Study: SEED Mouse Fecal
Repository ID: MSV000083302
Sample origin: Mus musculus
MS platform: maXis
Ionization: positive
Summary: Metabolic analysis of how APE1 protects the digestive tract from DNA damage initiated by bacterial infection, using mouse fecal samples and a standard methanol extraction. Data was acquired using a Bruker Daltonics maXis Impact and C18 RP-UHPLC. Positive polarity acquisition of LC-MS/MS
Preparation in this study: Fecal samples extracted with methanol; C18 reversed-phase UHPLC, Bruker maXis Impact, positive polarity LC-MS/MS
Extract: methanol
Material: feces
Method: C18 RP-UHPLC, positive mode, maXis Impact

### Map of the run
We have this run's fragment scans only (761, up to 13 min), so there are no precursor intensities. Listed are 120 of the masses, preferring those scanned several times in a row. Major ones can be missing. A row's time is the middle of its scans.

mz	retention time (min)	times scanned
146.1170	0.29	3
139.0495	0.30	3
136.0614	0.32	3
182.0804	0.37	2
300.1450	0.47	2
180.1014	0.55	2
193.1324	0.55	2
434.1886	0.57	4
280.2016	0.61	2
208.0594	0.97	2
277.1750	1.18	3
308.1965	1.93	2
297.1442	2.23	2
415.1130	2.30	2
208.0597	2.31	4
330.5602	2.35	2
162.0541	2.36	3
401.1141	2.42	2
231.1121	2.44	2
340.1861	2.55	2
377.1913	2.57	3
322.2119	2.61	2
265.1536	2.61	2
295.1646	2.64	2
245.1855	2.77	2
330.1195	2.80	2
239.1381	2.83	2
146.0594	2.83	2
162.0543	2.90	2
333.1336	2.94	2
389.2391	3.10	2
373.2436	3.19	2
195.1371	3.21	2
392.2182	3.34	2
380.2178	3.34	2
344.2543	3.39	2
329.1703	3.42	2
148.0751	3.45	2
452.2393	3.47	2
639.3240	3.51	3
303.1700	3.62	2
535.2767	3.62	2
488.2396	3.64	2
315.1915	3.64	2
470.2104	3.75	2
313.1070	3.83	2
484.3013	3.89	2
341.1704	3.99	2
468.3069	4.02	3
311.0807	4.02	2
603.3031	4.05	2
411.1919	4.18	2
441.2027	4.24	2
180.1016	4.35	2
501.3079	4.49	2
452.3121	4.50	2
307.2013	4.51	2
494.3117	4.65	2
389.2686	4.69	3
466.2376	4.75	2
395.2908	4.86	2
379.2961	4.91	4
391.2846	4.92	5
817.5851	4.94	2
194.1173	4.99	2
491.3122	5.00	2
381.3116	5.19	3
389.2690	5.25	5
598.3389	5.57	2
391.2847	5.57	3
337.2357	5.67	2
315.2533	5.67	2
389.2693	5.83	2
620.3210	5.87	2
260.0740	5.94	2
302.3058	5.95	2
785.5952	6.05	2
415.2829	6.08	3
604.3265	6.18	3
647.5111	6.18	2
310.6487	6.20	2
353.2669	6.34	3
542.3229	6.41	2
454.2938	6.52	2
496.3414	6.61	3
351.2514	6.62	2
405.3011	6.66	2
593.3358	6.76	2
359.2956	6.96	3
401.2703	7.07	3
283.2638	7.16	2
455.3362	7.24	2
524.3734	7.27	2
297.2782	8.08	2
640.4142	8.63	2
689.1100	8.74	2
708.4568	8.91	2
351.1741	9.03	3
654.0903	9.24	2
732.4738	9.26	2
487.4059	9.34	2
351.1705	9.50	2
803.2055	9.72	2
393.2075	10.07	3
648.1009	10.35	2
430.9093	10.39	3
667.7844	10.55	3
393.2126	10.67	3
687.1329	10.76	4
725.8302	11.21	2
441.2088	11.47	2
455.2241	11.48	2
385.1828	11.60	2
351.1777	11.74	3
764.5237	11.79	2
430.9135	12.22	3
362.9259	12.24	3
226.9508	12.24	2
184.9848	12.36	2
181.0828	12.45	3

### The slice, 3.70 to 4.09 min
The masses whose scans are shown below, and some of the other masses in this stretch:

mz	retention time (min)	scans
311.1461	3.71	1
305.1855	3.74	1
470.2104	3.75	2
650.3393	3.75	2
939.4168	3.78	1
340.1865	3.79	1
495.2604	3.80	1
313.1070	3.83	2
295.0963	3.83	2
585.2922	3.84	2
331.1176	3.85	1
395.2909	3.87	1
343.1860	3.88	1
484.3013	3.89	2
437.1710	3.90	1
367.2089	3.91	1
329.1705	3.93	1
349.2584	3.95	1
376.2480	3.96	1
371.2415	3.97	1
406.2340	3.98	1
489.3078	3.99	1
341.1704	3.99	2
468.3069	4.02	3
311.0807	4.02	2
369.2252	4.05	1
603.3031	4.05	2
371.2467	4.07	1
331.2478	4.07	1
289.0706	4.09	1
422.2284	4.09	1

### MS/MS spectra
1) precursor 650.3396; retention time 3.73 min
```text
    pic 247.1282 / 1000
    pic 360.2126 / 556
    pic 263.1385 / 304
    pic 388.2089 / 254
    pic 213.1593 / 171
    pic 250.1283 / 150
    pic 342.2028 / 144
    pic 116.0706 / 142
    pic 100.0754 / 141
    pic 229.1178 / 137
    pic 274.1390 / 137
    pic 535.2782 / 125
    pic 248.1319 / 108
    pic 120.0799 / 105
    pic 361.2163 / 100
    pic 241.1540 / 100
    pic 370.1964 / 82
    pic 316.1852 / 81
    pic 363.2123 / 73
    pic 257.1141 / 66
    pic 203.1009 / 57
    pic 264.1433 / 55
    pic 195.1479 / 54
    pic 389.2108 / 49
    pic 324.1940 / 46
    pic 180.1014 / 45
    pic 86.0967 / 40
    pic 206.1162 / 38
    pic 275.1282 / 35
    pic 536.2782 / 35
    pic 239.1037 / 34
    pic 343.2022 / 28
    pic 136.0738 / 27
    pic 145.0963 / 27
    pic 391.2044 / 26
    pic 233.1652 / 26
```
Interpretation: C31H48N5O10+; most likely C31H47N5O10 as [M+H]+. No structure assigned. (p = 0.80). Likely class: Carboxylic acids and derivatives.
Peak assignments:
86.0967 = C5H12N+
100.0754 = C5H10NO+
116.0706 = C5H10NO2+
120.0799 = C8H10N+
180.1014 = C10H14NO2+
195.1479 = C11H19N2O+
213.1593 = C11H21N2O2+
229.1178 = C10H17N2O4+
241.1540 = C12H21N2O3+
247.1282 = C10H19N2O5+
257.1141 = C11H17N2O5+
263.1385 = C14H19N2O3+
274.1390 = C11H20N3O5+
316.1852 = C14H26N3O5+
324.1940 = C21H26NO2+
342.2028 = C16H28N3O5+
360.2126 = C16H30N3O6+
370.1964 = C17H28N3O6+

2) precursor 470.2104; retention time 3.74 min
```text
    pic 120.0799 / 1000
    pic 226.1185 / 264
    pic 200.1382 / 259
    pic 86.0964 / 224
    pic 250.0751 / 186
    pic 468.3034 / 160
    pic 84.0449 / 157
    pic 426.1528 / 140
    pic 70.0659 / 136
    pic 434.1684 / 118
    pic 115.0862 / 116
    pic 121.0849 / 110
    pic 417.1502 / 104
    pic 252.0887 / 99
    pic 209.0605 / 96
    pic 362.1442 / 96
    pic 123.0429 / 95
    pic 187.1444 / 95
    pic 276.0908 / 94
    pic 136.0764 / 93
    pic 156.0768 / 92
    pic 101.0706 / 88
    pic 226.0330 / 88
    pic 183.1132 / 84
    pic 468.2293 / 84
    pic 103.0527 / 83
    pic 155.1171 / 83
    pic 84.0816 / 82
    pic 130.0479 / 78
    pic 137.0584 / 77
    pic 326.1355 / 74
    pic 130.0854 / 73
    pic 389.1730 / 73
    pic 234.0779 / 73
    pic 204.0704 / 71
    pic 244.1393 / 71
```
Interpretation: Low-mass fragments fit 136.0764 C8H10NO+, 115.0862 C5H11N2O+, 101.0706 C4H9N2O+, 86.0964 C5H12N+, 84.0816 C5H10N+, 84.0449 C4H6NO+, 70.0659 C4H8N+. Commonly read as 86.0964 (leucine or isoleucine immonium), 84.0449 (glutamate or glutamine fragment), though other structures fit.

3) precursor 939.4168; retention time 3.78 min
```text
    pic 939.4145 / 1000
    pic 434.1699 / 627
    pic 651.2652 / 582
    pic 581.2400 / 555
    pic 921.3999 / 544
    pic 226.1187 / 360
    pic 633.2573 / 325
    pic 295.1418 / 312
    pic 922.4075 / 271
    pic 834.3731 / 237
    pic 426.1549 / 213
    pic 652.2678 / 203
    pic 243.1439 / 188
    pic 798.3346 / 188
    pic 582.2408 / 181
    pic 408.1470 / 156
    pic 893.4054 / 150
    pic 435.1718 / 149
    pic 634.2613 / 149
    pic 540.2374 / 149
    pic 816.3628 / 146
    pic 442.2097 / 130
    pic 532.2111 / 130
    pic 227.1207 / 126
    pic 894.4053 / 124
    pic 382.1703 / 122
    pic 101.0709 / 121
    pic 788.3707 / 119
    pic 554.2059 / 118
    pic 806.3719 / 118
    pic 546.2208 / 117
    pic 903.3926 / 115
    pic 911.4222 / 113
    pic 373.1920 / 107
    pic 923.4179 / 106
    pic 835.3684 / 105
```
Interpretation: Precursor loses H2O to 921.3999, CO to 911.4222, 2 H2O to 903.3926, CH2O2 to 893.4054. Low-mass fragments fit 101.0709 C4H9N2O+.

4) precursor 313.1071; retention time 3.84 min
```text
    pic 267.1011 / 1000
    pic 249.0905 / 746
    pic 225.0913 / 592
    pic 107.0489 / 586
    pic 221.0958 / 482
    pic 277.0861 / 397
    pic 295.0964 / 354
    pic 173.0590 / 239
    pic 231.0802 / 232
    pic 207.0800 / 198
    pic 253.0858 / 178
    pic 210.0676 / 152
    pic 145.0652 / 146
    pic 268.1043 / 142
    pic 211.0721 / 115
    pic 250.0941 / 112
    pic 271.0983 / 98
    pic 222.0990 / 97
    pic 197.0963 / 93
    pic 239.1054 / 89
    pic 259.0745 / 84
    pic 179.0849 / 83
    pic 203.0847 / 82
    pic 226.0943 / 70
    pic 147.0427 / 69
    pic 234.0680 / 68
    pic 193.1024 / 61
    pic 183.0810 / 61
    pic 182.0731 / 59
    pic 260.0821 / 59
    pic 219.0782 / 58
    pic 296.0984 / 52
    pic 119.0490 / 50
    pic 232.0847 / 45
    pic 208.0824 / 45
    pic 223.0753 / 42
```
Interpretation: C18H17O5+; most likely C18H16O5 as [M+H]+. No structure assigned. (p = 0.90).
Peak assignments:
107.0489 = C7H7O+
119.0490 = C8H7O+
145.0652 = C10H9O+
147.0427 = C9H7O2+
173.0590 = C11H9O2+
179.0849 = C14H11+
183.0810 = C13H11O+
193.1024 = C15H13+
197.0963 = C14H13O+
203.0847 = C16H11+
207.0800 = C15H11O+
221.0958 = C16H13O+ loss of C2H4O4
223.0753 = C15H11O2+ loss of C3H6O3
225.0913 = C15H13O2+ loss of C3H4O3
231.0802 = C17H11O+
239.1054 = C16H15O2+ loss of C2H2O3
249.0905 = C17H13O2+ loss of CH2O2 + H2O
253.0858 = C16H13O3+ loss of C2H4O2
259.0745 = C18H11O2+ loss of 3 H2O
267.1011 = C17H15O3+ loss of CH2O2
277.0861 = C18H13O3+ loss of 2 H2O
295.0964 = C18H15O4+ loss of H2O

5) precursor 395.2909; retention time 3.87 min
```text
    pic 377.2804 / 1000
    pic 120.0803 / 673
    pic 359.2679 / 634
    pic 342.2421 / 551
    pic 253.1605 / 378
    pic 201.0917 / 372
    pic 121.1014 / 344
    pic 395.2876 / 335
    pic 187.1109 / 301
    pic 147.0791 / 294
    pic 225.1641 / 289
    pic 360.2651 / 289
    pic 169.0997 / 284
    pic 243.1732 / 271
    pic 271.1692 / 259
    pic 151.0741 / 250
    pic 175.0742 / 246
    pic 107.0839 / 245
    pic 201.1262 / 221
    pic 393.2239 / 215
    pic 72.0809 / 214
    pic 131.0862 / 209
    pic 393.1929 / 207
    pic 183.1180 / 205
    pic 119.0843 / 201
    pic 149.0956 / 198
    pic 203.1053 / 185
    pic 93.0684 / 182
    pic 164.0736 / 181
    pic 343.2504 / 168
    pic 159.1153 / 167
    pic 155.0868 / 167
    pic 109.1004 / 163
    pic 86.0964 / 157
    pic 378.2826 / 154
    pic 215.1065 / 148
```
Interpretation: C22H39N2O4+; most likely C22H38N2O4 as [M+H]+. No structure assigned. (p = 0.80).
Peak assignments:
72.0809 = C4H10N+
86.0964 = C5H12N+
109.1004 = C8H13+
119.0843 = C9H11+
120.0803 = C8H10N+
121.1014 = C9H13+
131.0862 = C10H11+
147.0791 = C10H11O+
149.0956 = C10H13O+
151.0741 = C9H11O2+
159.1153 = C12H15+
169.0997 = C13H13+
175.0742 = C11H11O2+
183.1180 = C14H15+
187.1109 = C13H15O+
201.0917 = C13H13O2+
201.1262 = C14H17O+
203.1053 = C13H15O2+
215.1065 = C14H15O2+
342.2421 = C22H32NO2+ loss of 2 H2O + NH3
359.2679 = C22H35N2O2+ loss of 2 H2O
377.2804 = C22H37N2O3+ loss of H2O
395.2876 = precursor

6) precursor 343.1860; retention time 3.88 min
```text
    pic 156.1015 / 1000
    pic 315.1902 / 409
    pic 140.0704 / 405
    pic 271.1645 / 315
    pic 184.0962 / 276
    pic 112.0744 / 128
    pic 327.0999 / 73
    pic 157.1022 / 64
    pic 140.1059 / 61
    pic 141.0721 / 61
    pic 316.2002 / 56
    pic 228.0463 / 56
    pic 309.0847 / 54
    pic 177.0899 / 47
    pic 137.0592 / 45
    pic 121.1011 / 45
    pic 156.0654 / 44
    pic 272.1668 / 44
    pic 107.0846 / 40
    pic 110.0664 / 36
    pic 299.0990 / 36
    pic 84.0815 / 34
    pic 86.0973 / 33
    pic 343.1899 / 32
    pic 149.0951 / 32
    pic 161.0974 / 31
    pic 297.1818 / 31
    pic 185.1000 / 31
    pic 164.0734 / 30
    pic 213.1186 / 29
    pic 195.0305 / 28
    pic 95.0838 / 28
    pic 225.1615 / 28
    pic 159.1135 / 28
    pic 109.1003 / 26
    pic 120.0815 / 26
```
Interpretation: Formula candidates: C16H27N2O6+, score 0.81. The first would be C16H26N2O6 as [M+H]+. Under C16H27N2O6+: assigned product ions: 315.1902 C15H27N2O5+, 271.1645 C13H23N2O4+, 184.0962 C9H14NO3+, 177.0899 C11H13O2+, 156.1015 C8H14NO2+, 156.0654 C7H10NO3+, 140.1059 C8H14NO+, 140.0704 C7H10NO2+, 137.0592 C8H9O2+, 121.1011 C9H13+, 112.0744 C6H10NO+, 107.0846 C8H11+. Precursor loses CO to 315.1902.

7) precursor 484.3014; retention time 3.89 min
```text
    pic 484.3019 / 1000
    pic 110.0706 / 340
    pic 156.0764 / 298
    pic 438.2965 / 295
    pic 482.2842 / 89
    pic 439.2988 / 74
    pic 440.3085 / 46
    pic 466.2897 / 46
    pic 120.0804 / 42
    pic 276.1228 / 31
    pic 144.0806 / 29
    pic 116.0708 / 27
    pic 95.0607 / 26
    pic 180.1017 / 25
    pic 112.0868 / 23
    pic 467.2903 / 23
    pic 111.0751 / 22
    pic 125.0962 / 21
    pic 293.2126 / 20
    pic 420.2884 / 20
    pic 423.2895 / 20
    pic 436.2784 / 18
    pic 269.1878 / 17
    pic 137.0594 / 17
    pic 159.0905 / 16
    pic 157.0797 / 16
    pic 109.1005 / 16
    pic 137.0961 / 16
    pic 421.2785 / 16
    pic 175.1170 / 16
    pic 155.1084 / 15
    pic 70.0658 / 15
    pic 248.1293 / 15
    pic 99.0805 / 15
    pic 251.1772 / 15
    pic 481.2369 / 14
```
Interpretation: Tentative composition C24H42N3O7+. (p = 0.66).
Peak assignments:
70.0658 = C4H8N+
95.0607 = C5H7N2+
99.0805 = C6H11O+
109.1005 = C8H13+
110.0706 = C5H8N3+
112.0868 = C5H10N3+
116.0708 = C5H10NO2+
120.0804 = C8H10N+
125.0962 = C8H13O+
137.0594 = C8H9O2+
137.0961 = C9H13O+
144.0806 = C10H10N+
156.0764 = C6H10N3O2+
159.0905 = C10H11N2+
180.1017 = C10H14NO2+
248.1293 = C14H18NO3+
251.1772 = C19H23+
436.2784 = C23H38N3O5+ loss of CH4O2
438.2965 = C23H40N3O5+ loss of CH2O2
440.3085 = C23H42N3O5+ loss of CO2
466.2897 = C24H40N3O6+ loss of H2O
484.3019 = precursor

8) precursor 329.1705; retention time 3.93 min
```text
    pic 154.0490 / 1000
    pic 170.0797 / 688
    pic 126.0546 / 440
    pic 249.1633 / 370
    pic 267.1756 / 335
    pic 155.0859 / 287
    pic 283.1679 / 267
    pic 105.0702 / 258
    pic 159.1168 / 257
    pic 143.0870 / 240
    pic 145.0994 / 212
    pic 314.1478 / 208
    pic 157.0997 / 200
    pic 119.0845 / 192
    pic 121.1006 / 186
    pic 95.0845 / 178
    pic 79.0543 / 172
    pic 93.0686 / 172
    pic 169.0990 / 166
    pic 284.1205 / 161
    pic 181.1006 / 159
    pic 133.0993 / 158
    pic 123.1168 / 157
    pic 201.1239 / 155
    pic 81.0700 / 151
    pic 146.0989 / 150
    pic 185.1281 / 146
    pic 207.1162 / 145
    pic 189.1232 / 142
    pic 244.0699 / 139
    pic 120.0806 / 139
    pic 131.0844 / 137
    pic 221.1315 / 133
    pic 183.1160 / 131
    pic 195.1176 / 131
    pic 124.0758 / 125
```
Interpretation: Formula candidates: C15H25N2O6+, score 0.82. The first would be C15H24N2O6 as [M+H]+. Under C15H25N2O6+: assigned ions: 201.1239 C9H17N2O3+, 189.1232 C8H17N2O3+, 185.1281 C9H17N2O2+, 183.1160 C14H15+, 181.1006 C14H13+, 170.0797 C8H12NO3+, 159.1168 C12H15+, 157.0997 C12H13+, 155.0859 C12H11+, 154.0490 C7H8NO3+, 131.0844 C10H11+, 126.0546 C6H8NO2+, 124.0758 C7H10NO+, 123.1168 C9H15+, 121.1006 C9H13+, 120.0806 C8H10N+, 119.0845 C9H11+, 105.0702 C8H9+, 95.0845 C7H11+, 93.0686 C7H9+, 81.0700 C6H9+, 79.0543 C6H7+.

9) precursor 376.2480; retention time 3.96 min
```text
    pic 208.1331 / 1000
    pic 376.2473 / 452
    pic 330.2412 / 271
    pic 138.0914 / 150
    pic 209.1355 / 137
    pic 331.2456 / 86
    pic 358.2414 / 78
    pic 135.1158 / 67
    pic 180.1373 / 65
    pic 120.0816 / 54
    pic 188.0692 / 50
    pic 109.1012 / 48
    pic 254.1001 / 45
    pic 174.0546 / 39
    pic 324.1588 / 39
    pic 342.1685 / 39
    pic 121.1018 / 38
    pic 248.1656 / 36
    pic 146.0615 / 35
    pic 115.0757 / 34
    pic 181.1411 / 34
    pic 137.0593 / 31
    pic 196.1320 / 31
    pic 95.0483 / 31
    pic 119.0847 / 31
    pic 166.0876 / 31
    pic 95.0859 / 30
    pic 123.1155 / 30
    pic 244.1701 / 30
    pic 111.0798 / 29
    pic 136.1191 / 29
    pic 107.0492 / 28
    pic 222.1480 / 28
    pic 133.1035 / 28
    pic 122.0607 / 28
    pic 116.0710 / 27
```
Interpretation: C22H34NO4+; most likely C22H33NO4 as [M+H]+. No structure assigned. (p = 0.88).
Chance of each structure for C22H33NO4 [M+H]+:
CC1(C(=O)O)CCCC2(C)C1CCC1(C)C3=C(CCC12)CN(CCO)C3=O (in silico) 12%
CC1(C(=O)O)CCCC2(C)C1CCC1(C)C3=C(CCC12)C(=O)N(CCO)C3 (in silico) 3%
none of these 85%
Peak assignments:
109.1012 = C8H13+
120.0816 = C8H10N+
135.1158 = C10H15+
138.0914 = C8H12NO+
180.1373 = C11H18NO+
188.0692 = C11H10NO2+
208.1331 = C12H18NO2+
330.2412 = C21H32NO2+ loss of CH2O2
376.2473 = precursor

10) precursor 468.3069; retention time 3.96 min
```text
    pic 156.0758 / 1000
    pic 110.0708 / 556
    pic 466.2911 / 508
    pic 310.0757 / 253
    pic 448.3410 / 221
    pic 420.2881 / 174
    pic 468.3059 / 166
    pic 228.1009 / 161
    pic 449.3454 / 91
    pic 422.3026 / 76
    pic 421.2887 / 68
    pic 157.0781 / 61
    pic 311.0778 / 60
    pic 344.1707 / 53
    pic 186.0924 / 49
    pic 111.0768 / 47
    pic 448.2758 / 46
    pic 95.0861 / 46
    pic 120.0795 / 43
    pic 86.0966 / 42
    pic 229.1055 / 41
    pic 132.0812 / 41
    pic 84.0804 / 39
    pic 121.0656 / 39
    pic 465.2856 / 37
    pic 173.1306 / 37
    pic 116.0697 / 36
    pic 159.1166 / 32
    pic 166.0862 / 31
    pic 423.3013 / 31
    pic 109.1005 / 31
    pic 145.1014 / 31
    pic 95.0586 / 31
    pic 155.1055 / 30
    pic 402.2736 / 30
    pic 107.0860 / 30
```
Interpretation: C24H42N3O6+; most likely C24H41N3O6 as [M+H]+. No structure assigned. (p = 0.74). Likely class: Carboxylic acids and derivatives.
Chance of each structure for C24H41N3O6 [M+H]+:
CCCCCCCCC1OOC(CCCCCCCC(=O)NC(Cc2cnc[nH]2)C(=O)O)O1 (in silico) 12%
none of these 88%
Peak assignments:
86.0966 = C5H12N+
95.0861 = C7H11+
110.0708 = C5H8N3+
120.0795 = C8H10N+
132.0812 = C9H10N+
156.0758 = C6H10N3O2+
186.0924 = C12H12NO+
228.1009 = C14H14NO2+
420.2881 = C23H38N3O4+ loss of CH4O2
422.3026 = C23H40N3O4+ loss of CH2O2
468.3059 = precursor

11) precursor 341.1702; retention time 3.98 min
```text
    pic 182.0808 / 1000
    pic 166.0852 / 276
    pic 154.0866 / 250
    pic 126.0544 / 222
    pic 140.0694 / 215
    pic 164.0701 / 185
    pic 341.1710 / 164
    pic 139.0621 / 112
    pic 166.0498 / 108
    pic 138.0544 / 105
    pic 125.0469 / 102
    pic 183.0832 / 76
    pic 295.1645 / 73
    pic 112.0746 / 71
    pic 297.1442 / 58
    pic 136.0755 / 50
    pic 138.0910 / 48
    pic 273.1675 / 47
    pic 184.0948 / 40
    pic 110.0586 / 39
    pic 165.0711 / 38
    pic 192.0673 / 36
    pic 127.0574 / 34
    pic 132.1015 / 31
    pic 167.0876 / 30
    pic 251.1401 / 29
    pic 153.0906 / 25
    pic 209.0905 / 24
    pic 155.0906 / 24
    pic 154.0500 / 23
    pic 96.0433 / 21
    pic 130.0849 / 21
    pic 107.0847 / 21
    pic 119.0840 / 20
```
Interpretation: Composition C16H25N2O6+; not identified further. (p = 0.99). Likely class: Carboxylic acids and derivatives.
Peak assignments:
112.0746 = C6H10NO+
126.0544 = C6H8NO2+
136.0755 = C8H10NO+
138.0544 = C7H8NO2+
138.0910 = C8H12NO+
140.0694 = C7H10NO2+
154.0866 = C8H12NO2+
164.0701 = C9H10NO2+
166.0498 = C8H8NO3+
166.0852 = C9H12NO2+
182.0808 = C9H12NO3+
273.1675 = C14H25O5+ loss of C2N2O
295.1645 = C15H23N2O4+ loss of CH2O2
297.1442 = C14H21N2O5+ loss of C2H4O
341.1710 = precursor

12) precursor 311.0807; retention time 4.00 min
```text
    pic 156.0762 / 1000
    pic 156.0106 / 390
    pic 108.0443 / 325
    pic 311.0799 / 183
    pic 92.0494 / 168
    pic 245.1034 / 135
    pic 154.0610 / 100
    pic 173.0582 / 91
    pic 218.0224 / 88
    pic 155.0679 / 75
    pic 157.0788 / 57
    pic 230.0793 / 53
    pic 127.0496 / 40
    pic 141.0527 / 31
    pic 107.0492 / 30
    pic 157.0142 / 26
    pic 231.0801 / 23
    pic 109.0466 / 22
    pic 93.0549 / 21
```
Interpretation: [M+H]+ of C12H14N4O4S, probably Sulfadimethoxine, COc1cc(NS(=O)(=O)c2ccc(N)cc2)nc(OC)n1. (p = 0.79). Likely class: Benzene and substituted derivatives.
Chance of each structure for C12H14N4O4S [M+H]+:
Sulfadimethoxine, COc1cc(NS(=O)(=O)c2ccc(N)cc2)nc(OC)n1 79%
sulphamoprine, COc1cc(OC)nc(NS(=O)(=O)c2ccc(N)cc2)n1 9%
Sulfadoxine, COc1ncnc(NS(=O)(=O)c2ccc(N)cc2)c1OC 5%
none of these 7%
Peak assignments:
92.0494 = C6H6N+ from *c1ccc(N)cc1
108.0443 = C6H6NO+
127.0496 = C5H7N2O2+
154.0610 = C6H8N3O2+ from *Nc1cc(OC)nc(OC)n1
156.0106 = C6H6NO2S+ from *S(=O)(=O)c1ccc(N)cc1
156.0762 = C6H10N3O2+ from *Nc1cc(OC)nc(OC)n1
218.0224 = C6H8N3O4S+ from *S(=O)(=O)Nc1cc(OC)nc(OC)n1
245.1034 = C12H13N4O2+ loss of H2O2S
311.0799 = precursor

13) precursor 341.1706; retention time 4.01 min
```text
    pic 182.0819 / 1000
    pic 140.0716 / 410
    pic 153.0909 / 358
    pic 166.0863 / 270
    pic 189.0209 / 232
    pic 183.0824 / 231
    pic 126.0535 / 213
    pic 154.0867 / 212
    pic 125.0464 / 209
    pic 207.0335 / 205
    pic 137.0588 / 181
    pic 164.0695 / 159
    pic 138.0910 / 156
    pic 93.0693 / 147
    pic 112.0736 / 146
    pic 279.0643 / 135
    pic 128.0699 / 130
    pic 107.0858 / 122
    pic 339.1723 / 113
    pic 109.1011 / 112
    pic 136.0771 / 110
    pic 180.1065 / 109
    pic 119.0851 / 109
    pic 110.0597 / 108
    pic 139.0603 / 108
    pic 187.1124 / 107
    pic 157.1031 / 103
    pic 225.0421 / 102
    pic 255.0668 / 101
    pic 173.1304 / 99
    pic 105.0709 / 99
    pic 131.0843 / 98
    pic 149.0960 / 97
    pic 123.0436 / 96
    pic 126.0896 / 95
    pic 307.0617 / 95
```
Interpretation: Composition C16H25N2O6+; not identified further. A better scan would help confirm this. (p = 0.97).
Peak assignments:
93.0693 = C7H9+
105.0709 = C8H9+
107.0858 = C8H11+
109.1011 = C8H13+
110.0597 = C6H8NO+
119.0851 = C9H11+
123.0436 = C7H7O2+
126.0535 = C6H8NO2+
128.0699 = C6H10NO2+
131.0843 = C10H11+
137.0588 = C8H9O2+
138.0910 = C8H12NO+
139.0603 = C4H11O5+
140.0716 = C7H10NO2+
149.0960 = C10H13O+
153.0909 = C9H13O2+
154.0867 = C8H12NO2+
164.0695 = C9H10NO2+
166.0863 = C9H12NO2+
182.0819 = C9H12NO3+
187.1124 = C13H15O+

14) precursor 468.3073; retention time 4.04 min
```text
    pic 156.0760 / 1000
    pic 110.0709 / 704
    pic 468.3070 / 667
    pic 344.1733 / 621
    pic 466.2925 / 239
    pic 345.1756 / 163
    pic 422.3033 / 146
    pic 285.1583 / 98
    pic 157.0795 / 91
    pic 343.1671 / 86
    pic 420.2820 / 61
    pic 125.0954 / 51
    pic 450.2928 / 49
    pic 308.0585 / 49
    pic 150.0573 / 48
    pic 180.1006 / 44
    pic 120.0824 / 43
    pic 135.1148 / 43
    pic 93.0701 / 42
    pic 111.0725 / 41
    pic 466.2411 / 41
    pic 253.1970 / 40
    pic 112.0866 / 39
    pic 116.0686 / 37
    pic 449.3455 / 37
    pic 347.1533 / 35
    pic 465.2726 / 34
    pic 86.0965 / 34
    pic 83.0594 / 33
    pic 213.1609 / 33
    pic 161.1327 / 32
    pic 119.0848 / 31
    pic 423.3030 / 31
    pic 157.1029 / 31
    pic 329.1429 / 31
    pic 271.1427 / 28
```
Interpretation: C24H42N3O6+; most likely C24H41N3O6 as [M+H]+. No structure assigned. A better scan would help confirm this. (p = 0.71).
Peak assignments:
93.0701 = C7H9+
110.0709 = C5H8N3+
125.0954 = C8H13O+
156.0760 = C6H10N3O2+
180.1006 = C10H14NO2+
420.2820 = C23H38N3O4+ loss of CH4O2
422.3033 = C23H40N3O4+ loss of CH2O2
450.2928 = C24H40N3O5+ loss of H2O
468.3070 = precursor

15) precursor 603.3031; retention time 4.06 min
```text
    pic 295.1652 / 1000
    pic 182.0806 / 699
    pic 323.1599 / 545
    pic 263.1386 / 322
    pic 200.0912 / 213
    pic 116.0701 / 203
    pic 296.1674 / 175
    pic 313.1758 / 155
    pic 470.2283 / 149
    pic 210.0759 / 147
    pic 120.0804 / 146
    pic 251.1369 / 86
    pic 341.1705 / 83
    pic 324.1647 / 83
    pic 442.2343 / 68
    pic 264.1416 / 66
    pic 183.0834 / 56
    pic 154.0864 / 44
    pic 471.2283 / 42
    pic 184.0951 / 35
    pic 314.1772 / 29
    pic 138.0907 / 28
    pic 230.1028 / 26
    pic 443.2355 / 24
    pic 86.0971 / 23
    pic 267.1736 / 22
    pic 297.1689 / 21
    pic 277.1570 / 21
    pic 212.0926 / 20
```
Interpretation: C30H43N4O9+; most likely C30H42N4O9 as [M+H]+. No structure assigned. (p = 0.90). Likely class: Carboxylic acids and derivatives.
Peak assignments:
116.0701 = C5H10NO2+
120.0804 = C8H10N+
154.0864 = C8H12NO2+
182.0806 = C9H12NO3+
200.0912 = C9H14NO4+
210.0759 = C10H12NO4+
251.1369 = C13H19N2O3+
263.1386 = C14H19N2O3+
295.1652 = C15H23N2O4+
313.1758 = C15H25N2O5+
323.1599 = C16H23N2O5+
341.1705 = C16H25N2O6+
470.2283 = C25H32N3O6+
471.2283 = C29H31N2O4+

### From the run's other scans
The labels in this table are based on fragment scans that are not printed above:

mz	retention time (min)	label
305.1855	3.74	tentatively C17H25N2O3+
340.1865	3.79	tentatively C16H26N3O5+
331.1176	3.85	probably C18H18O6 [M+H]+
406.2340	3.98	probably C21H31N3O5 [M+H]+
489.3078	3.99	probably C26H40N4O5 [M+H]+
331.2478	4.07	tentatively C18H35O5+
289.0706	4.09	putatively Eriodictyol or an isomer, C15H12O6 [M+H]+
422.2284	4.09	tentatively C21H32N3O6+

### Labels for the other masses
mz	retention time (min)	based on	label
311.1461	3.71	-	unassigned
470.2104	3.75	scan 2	unassigned
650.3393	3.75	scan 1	probably C31H47N5O10 [M+H]+
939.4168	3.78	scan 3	unassigned
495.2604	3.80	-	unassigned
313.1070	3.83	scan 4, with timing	probably [M+H-H2O]+ of the molecule that gives 331.1176 (C18H18O6)
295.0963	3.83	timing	probably [M+H-2H2O]+ of the molecule that gives 331.1176 (C18H18O6)
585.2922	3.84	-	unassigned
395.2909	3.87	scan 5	probably C22H38N2O4 [M+H]+
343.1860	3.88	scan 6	unassigned
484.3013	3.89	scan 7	tentatively C24H42N3O7+
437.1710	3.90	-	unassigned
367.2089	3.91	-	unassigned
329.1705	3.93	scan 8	unassigned
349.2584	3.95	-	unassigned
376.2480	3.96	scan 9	probably C22H33NO4 [M+H]+
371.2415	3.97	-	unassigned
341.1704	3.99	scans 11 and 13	C16H25N2O6+
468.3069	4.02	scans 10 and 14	probably C24H41N3O6 [M+H]+
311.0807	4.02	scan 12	likely Sulfadimethoxine, C12H14N4O4S [M+H]+, often an added standard
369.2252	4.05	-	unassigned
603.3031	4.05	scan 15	probably C30H42N4O9 [M+H]+
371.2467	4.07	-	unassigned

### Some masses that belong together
- At 3.85 min, 3 masses probably come from one molecule, C18H18O6: 331.1176 [M+H]+, 313.1070 [M+H-H2O]+ and 295.0963 [M+H-2H2O]+.